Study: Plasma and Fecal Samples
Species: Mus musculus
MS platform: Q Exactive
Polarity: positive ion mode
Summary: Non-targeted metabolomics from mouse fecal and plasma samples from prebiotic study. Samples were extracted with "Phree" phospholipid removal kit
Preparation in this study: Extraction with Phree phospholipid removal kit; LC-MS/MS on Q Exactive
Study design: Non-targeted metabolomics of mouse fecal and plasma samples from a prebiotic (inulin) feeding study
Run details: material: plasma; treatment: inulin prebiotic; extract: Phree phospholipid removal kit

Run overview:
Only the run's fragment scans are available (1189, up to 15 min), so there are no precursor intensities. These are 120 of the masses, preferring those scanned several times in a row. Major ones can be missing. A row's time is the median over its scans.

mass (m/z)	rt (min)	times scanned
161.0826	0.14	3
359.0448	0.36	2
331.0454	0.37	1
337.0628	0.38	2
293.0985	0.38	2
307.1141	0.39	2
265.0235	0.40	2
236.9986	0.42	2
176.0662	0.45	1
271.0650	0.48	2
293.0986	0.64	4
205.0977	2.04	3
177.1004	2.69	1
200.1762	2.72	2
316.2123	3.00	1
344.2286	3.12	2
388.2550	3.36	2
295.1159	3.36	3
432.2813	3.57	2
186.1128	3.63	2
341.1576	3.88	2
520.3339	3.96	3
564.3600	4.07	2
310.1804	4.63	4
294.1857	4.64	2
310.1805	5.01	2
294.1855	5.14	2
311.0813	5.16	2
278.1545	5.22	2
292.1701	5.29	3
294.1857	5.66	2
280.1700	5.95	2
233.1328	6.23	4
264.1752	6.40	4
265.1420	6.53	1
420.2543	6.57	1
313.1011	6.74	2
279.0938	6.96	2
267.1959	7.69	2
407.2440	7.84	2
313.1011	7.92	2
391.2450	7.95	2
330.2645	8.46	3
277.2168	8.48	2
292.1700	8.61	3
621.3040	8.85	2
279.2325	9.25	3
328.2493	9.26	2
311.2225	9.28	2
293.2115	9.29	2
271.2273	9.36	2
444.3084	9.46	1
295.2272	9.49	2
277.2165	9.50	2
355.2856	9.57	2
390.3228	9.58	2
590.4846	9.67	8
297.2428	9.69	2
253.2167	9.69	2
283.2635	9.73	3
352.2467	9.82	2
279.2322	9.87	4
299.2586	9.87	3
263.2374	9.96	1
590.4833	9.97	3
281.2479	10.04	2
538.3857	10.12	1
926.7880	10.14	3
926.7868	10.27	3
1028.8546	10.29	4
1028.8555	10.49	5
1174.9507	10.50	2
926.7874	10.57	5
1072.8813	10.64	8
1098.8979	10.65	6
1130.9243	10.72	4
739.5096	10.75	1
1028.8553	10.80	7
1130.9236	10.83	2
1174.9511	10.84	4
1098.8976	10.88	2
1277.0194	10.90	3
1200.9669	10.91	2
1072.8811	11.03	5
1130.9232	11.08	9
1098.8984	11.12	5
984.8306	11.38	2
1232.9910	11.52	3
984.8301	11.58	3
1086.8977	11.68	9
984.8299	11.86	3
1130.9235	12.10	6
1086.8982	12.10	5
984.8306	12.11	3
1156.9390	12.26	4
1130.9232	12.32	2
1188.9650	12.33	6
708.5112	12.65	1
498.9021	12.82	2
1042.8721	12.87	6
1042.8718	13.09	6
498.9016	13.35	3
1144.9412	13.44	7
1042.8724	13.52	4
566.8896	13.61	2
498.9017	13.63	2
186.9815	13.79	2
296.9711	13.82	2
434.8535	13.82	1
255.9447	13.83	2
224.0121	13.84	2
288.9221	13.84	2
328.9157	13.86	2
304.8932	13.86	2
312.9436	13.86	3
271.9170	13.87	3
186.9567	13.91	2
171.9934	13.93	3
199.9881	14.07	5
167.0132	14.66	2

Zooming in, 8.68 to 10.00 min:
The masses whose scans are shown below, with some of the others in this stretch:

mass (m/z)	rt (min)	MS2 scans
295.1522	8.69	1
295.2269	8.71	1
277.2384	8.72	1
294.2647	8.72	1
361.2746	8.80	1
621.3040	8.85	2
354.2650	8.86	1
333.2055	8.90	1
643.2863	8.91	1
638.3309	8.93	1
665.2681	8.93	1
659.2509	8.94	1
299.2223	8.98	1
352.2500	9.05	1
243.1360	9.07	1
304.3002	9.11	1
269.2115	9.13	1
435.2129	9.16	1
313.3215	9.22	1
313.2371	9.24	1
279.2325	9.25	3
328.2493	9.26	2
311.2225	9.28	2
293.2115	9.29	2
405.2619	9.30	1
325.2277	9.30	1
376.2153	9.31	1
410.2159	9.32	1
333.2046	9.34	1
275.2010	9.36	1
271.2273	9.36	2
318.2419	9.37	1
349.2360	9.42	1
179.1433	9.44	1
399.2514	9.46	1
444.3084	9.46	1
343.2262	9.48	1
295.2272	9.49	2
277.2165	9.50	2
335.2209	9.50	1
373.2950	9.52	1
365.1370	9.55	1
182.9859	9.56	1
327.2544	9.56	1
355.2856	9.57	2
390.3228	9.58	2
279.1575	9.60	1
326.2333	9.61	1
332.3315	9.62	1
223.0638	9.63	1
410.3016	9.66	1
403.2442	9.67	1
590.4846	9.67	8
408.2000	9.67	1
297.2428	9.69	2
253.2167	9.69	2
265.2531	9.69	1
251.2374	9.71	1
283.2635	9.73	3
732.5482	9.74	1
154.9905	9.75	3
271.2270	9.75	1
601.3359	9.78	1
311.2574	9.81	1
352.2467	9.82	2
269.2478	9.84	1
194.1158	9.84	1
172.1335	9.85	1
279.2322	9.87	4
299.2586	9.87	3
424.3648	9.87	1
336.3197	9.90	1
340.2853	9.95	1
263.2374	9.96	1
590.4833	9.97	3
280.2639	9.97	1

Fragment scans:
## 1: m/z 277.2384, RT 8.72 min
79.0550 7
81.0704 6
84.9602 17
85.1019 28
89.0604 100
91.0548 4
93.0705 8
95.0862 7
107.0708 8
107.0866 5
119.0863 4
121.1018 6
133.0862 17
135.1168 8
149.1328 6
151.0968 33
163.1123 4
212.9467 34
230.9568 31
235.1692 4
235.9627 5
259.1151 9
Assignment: [M+H]+ of C15H32O4; best candidate, uncertain: 2-[2-(2-nonoxyethoxy)ethoxy]ethanol, CCCCCCCCCOCCOCCOCCO. This scan alone may not settle the call. (p = 0.50).
Chance of each structure for C15H32O4 [M+H]+:
  2-[2-(2-nonoxyethoxy)ethoxy]ethanol, CCCCCCCCCOCCOCCOCCO 0.50
  none of these 0.50

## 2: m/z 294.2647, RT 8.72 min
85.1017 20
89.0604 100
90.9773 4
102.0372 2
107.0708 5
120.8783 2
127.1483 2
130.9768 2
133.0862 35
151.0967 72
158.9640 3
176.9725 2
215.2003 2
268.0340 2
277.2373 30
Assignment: Elutes with scan 1, and the two masses fit one molecule, C15H32O4, as [M+H]+ there and [M+NH4]+ here. The ion is then C15H36NO4+.
Chance of each structure for C15H32O4 [M+NH4]+:
  2-[2-(2-nonoxyethoxy)ethoxy]ethanol, CCCCCCCCCOCCOCCOCCO 0.45
  2-[2-[2-(7-methyloctoxy)ethoxy]ethoxy]ethanol, CC(C)CCCCCCOCCOCCOCCO 0.04
  none of these 0.51

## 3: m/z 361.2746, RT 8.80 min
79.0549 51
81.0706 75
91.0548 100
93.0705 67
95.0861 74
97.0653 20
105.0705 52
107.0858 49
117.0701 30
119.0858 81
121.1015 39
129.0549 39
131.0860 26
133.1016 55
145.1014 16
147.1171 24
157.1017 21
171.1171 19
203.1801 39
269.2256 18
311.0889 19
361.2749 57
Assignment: Ion formula C23H37O3+; adduct and structure open. (p = 1.00) Class: Fatty Acyls.

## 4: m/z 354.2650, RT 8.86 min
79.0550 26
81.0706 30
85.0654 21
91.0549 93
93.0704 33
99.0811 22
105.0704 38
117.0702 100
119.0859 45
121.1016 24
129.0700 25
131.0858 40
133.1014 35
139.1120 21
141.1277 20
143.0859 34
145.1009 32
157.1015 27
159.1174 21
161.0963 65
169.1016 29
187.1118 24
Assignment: Ion formula C20H36NO4+; adduct and structure open. (p = 1.00)

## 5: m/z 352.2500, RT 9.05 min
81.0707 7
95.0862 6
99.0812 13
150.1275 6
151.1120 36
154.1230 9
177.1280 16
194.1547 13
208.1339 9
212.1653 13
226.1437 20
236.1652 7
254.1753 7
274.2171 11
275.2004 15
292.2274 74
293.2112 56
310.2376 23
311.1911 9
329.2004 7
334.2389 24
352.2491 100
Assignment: Assigned ions: 334.2389 C20H32NO3+, 310.2376 C18H32NO3+, 293.2112 C18H29O3+, 292.2274 C18H30NO2+, 226.1437 C12H20NO3+, 151.1120 C10H15O+. Ion formula C20H34NO4+; adduct and structure open. (p = 0.99)

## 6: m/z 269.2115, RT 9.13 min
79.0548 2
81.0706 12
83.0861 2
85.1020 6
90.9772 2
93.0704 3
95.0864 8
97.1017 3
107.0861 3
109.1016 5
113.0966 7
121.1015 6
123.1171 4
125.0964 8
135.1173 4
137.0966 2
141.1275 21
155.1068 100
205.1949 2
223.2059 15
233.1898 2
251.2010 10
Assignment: Ion formula C16H29O3+; adduct and structure open. (p = 0.99)

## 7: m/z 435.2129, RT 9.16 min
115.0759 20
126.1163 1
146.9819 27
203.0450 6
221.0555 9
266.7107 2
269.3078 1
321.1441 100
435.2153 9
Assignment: Ion C18H37NaO8P+, likely [M+Na]+ of C18H37O8P; structure open. (p = 0.98). Class: Organic phosphoric acids and derivatives.
Chance of each structure for C18H37O8P [M+Na]+:
  bis(2-butoxyethyl) 2-(4-oxobutoxy)ethyl phosphate, CCCCOCCOP(=O)(OCCOCCCC)OCCOCCCC=O 0.11
  CCCCOCCOP(=O)(OCCOCCCC)OCCOC(=O)CCC (in silico) 0.08
  CCCCOCCOP(=O)(OCCOCCCC)OCCOC(=O)C(C)C (in silico) 0.03
  none of these 0.78

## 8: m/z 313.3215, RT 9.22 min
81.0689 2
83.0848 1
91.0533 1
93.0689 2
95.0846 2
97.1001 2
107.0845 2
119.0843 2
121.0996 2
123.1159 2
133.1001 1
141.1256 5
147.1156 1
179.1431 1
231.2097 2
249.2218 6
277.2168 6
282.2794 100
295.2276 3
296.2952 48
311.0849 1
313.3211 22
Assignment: Precursor loses NH3 to 296.2952, CH5N to 282.2794. Tentative composition C19H41N2O+. The call may need more than this one scan. (p = 0.63)

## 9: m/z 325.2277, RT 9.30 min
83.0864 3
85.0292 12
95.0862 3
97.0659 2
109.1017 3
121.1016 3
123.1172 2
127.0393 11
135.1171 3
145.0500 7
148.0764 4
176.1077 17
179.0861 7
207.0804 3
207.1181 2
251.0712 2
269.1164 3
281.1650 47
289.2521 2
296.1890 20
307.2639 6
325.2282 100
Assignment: Fragments with one fitting formula: 121.1016 C9H13+, 109.1017 C8H13+, 95.0862 C7H11+, 85.0292 C4H5O2+, 83.0864 C6H11+. Tentative formulas, best first: C21H29N2O+, score 0.31. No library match.

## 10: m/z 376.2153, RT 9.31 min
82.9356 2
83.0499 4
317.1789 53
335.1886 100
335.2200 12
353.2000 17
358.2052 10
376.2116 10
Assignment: Precursor loses H2O to 358.2052. Tentative formulas, best first: C21H31ClN3O+, score 0.50; C20H31N3O2P+, score 0.20. Top candidate: [M+H]+ of C21H30ClN3O. If C21H31ClN3O+: assigned product ions: 335.1886 C19H28ClN2O+, 317.1789 C19H26ClN2+. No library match.

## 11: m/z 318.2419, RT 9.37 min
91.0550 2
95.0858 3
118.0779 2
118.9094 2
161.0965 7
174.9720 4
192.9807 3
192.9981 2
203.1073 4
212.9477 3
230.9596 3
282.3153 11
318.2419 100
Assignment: Fragments with one fitting formula: 95.0858 C7H11+, 91.0550 C7H7+. No formula scored well. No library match.

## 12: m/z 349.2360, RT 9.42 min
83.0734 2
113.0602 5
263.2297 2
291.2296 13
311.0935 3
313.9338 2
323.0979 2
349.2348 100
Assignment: Ion C19H34NaO4+, likely [M+Na]+ of C19H34O4; structure open. This ion alone may not settle the call. (p = 0.92)

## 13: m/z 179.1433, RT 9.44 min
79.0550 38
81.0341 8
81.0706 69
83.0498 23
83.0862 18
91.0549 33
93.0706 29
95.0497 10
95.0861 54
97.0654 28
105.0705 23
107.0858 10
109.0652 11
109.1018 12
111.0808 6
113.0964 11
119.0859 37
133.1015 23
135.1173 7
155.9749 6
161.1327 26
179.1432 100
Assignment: Fragments: 95.0861 C7H11+, 81.0706 C6H9+, 79.0550 C6H7+. Ion formula C12H19O+; adduct and structure open. (p = 1.00)

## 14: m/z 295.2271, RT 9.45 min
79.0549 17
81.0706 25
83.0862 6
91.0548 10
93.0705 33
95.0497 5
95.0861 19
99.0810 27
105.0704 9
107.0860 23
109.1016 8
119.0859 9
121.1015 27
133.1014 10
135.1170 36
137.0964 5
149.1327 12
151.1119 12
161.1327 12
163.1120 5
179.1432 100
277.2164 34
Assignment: The precursor loses H2O (water) to 277.2164. Lipid FA 18:3;O (C18H30O3, [M+H]+), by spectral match. The places of the oxygens and of any double bond are not determined. Belongs to fatty acid.

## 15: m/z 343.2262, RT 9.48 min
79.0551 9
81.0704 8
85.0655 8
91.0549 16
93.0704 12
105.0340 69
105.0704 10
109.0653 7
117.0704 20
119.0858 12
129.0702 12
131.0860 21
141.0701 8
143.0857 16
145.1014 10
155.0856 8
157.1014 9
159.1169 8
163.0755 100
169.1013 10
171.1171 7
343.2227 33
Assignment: Ion formula C22H31O3+; adduct and structure open. (p = 0.99)

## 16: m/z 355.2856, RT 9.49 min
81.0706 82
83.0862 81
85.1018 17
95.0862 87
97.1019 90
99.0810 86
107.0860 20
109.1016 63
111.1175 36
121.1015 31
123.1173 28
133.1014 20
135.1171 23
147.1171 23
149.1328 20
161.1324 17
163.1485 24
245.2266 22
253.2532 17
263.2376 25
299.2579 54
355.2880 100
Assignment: Tentative: MG 18:2 (C21H38O4, [M+H]+). Belongs to monoacylglycerol.

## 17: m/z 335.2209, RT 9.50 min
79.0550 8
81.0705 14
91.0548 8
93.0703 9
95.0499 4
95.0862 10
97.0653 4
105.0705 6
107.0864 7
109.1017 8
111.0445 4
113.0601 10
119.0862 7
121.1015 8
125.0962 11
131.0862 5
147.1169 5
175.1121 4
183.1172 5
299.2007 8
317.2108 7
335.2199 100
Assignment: Precursor loses H2O to 317.2108, 2 H2O to 299.2007. Tentative composition C18H32NaO4+. The call may need more than this one scan. (p = 0.75).
Chance of each structure for C18H32O4 [M+Na]+:
  9-hydroxy-9-[(1E,3Z)-nona-1,3-dienoxy]nonanoic acid, CCCCCC=CC=COC(O)CCCCCCCC(=O)O 0.05
  none of these 0.95

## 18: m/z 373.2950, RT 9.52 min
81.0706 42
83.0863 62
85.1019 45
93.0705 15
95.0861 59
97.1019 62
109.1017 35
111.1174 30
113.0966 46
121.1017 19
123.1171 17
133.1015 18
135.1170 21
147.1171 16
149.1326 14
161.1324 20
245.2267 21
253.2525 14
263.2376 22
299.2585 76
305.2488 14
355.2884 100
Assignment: Ion formula C21H41O5+; adduct and structure open. (p = 1.00)

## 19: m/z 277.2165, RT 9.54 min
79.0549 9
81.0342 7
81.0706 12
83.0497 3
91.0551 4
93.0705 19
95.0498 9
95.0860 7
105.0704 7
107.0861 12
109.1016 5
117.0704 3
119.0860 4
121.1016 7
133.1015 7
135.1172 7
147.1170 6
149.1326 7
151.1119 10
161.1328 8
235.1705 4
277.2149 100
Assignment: Appears at about the same time as scan 14, and the two masses fit one molecule, C18H30O3, as [M+H]+ there and [M+H-H2O]+ here. Going by this scan only: C18H28O2, [M+H]+: FA 18:4 or an isomer (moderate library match). Double-bond position and branching are not determined.

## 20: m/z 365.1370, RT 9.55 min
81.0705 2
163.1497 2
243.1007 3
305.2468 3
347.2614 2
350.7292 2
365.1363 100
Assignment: Tentative composition C20H22NaO5+. This scan alone may not settle the call. (p = 0.70)

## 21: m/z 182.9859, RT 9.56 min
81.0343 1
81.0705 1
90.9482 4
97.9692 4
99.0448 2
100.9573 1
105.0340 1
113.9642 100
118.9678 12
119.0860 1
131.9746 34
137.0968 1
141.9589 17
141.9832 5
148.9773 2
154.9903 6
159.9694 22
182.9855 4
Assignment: Reads as inorganic or metal-containing ion. (p = 0.80)

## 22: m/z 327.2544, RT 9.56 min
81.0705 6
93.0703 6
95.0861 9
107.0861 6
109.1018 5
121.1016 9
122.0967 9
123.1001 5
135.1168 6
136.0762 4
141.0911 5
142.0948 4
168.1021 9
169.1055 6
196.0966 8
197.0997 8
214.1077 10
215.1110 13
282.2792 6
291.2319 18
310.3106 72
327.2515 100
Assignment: Fragments with one fitting formula: 122.0967 C8H12N+, 121.1016 C9H13+, 107.0861 C8H11+, 95.0861 C7H11+, 93.0703 C7H9+. No formula scored well. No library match.

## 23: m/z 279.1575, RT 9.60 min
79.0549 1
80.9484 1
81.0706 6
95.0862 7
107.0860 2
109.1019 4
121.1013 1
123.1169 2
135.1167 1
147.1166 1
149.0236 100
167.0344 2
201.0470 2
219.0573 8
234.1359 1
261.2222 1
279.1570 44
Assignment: Tentative composition C14H24NaO4+. This scan alone may not settle the call.

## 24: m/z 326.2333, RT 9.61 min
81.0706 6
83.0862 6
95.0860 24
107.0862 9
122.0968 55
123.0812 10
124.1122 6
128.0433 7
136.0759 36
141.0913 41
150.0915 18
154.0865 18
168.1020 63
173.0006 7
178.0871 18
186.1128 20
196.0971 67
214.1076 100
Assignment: Fragment formulas: 214.1076 C10H16NO4+, 196.0971 C10H14NO3+, 168.1020 C9H14NO2+, 122.0968 C8H12N+. Ion formula C18H32NO4+; adduct and structure open. (p = 1.00)

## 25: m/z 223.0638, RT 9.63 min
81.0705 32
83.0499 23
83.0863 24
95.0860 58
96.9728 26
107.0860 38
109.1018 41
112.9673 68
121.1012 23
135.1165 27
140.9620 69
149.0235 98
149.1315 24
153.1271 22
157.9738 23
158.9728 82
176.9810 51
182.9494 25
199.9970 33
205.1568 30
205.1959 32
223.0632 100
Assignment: Fragments with one fitting formula: 107.0860 C8H11+, 95.0860 C7H11+, 83.0863 C6H11+, 83.0499 C5H7O+, 81.0705 C6H9+. No formula scored well. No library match.

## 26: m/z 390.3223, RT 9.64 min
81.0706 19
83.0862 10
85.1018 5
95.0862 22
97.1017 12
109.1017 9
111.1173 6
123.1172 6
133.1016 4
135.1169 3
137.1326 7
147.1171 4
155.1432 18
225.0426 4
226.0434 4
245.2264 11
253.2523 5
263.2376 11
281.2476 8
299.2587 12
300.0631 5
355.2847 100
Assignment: Precursor loses H2O + NH3 to 355.2847, C3H9NO2 to 299.2587. Likely the lipid MG 18:1;O (C21H40O5, [M+NH4]+). (p = 0.74)

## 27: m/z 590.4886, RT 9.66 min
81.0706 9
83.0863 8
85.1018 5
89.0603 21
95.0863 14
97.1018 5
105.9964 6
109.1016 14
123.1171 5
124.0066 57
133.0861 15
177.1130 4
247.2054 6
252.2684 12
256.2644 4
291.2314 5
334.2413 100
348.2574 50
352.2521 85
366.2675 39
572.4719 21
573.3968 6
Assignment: Fragments with one fitting formula: 133.0861 C6H13O3+, 109.1016 C8H13+, 95.0863 C7H11+, 89.0603 C4H9O2+, 81.0706 C6H9+. No formula scored well. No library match.

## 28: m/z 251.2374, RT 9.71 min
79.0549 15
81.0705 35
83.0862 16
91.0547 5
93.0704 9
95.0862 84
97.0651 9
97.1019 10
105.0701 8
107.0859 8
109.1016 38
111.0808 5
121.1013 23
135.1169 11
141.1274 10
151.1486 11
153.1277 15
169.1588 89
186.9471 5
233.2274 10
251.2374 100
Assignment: Ion formula C17H31O+; adduct and structure open. (p = 0.99)

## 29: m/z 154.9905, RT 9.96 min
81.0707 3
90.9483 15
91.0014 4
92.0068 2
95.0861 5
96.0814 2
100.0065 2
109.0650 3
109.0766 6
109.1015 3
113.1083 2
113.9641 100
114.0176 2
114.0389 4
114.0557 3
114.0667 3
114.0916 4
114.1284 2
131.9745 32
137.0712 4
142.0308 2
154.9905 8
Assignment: Probably not a sample metabolite as such: iron adduct ion, FeC4H7N2O+. (p = 0.92)

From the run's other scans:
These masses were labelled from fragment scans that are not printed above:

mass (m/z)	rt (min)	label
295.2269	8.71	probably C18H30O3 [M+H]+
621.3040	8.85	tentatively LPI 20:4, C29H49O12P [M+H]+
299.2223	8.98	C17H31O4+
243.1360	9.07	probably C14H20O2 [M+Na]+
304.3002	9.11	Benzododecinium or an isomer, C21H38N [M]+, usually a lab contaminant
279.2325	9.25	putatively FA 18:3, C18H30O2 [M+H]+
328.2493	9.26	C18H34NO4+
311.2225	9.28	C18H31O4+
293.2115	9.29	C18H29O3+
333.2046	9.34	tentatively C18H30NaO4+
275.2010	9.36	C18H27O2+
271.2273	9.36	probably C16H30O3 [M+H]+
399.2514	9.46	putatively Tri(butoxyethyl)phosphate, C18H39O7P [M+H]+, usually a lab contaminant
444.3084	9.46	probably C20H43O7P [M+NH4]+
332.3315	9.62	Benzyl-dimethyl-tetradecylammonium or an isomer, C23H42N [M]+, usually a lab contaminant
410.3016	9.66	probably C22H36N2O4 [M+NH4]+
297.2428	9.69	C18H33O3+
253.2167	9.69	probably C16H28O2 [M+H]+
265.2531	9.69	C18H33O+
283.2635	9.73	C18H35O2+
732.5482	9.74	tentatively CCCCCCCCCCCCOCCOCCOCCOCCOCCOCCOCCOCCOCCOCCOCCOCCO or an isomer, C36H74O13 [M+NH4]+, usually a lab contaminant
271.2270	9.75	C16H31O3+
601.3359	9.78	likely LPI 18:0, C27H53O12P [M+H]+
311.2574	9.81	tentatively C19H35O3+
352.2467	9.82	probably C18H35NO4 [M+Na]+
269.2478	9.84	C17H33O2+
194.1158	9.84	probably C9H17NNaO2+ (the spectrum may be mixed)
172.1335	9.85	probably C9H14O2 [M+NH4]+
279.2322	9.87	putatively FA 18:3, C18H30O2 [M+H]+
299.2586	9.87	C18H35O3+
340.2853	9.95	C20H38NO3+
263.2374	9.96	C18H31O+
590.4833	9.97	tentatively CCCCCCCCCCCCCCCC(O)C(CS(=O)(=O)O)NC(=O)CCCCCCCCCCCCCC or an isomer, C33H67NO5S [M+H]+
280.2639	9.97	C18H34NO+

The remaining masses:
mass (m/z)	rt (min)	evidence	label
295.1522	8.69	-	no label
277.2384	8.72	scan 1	tentatively 2-[2-(2-nonoxyethoxy)ethoxy]ethanol, C15H32O4 [M+H]+, usually a lab contaminant
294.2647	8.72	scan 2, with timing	probably [M+NH4]+ of the molecule that gives 277.2384 (tentatively 2-[2-(2-nonoxyethoxy)ethoxy]ethanol), usually a lab contaminant
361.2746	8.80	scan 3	C23H37O3+
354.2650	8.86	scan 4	C20H36NO4+
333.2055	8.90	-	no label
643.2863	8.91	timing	probably [M+Na]+ of the molecule that gives 621.3040 (tentatively LPI 20:4)
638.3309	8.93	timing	probably [M+NH4]+ of the molecule that gives 621.3040 (tentatively LPI 20:4)
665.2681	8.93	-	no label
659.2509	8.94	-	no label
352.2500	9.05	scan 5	C20H34NO4+
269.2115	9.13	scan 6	C16H29O3+
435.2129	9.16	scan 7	probably C18H37O8P [M+Na]+
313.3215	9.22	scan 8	tentatively C19H41N2O+
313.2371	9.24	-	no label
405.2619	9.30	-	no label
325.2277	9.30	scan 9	no label
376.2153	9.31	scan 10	no label
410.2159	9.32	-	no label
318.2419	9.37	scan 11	no label
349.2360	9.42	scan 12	probably C19H34O4 [M+Na]+
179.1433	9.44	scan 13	C12H19O+
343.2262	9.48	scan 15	C22H31O3+
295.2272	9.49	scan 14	putatively FA 18:3;O, C18H30O3 [M+H]+
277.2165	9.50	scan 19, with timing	tentatively FA 18:4 or an isomer, C18H28O2 [M+H]+, though it may just be [M+H-H2O]+ of the molecule that gives 295.2272 (putatively FA 18:3;O)
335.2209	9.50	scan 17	tentatively C18H32NaO4+
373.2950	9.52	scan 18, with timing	probably [M+H]+ of the molecule that gives 390.3228 (likely MG 18:1;O)
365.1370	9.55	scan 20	tentatively C20H22NaO5+
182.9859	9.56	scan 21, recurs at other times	probably an inorganic or metal-containing ion (perhaps background, or a peak's tail)
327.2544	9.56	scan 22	no label
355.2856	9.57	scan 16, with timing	tentatively MG 18:2 or an isomer, C21H38O4 [M+H]+, though it may just be [M+H-H2O]+ of the molecule that gives 390.3228 (likely MG 18:1;O)
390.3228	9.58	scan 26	likely MG 18:1;O, C21H40O5 [M+NH4]+
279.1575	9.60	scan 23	tentatively C14H24NaO4+
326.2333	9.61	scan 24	C18H32NO4+
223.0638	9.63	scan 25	no label
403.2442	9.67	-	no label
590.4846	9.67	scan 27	no label
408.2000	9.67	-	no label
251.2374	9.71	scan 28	C17H31O+
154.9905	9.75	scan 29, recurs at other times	probably an iron adduct ion (perhaps background, or a peak's tail)
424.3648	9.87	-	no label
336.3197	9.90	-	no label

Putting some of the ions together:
- At 8.72 min, 2 masses probably come from one molecule, tentatively 2-[2-(2-nonoxyethoxy)ethoxy]ethanol (C15H32O4), usually a lab contaminant: 277.2384 [M+H]+ and 294.2647 [M+NH4]+.
- At 8.85 min, 3 masses probably come from one molecule, tentatively LPI 20:4 (C29H49O12P): 621.3040 [M+H]+, 643.2863 [M+Na]+ and 638.3309 [M+NH4]+.
- At 9.58 min, 2 masses probably come from one molecule, likely MG 18:1;O (C21H40O5): 390.3228 [M+NH4]+ and 373.2950 [M+H]+.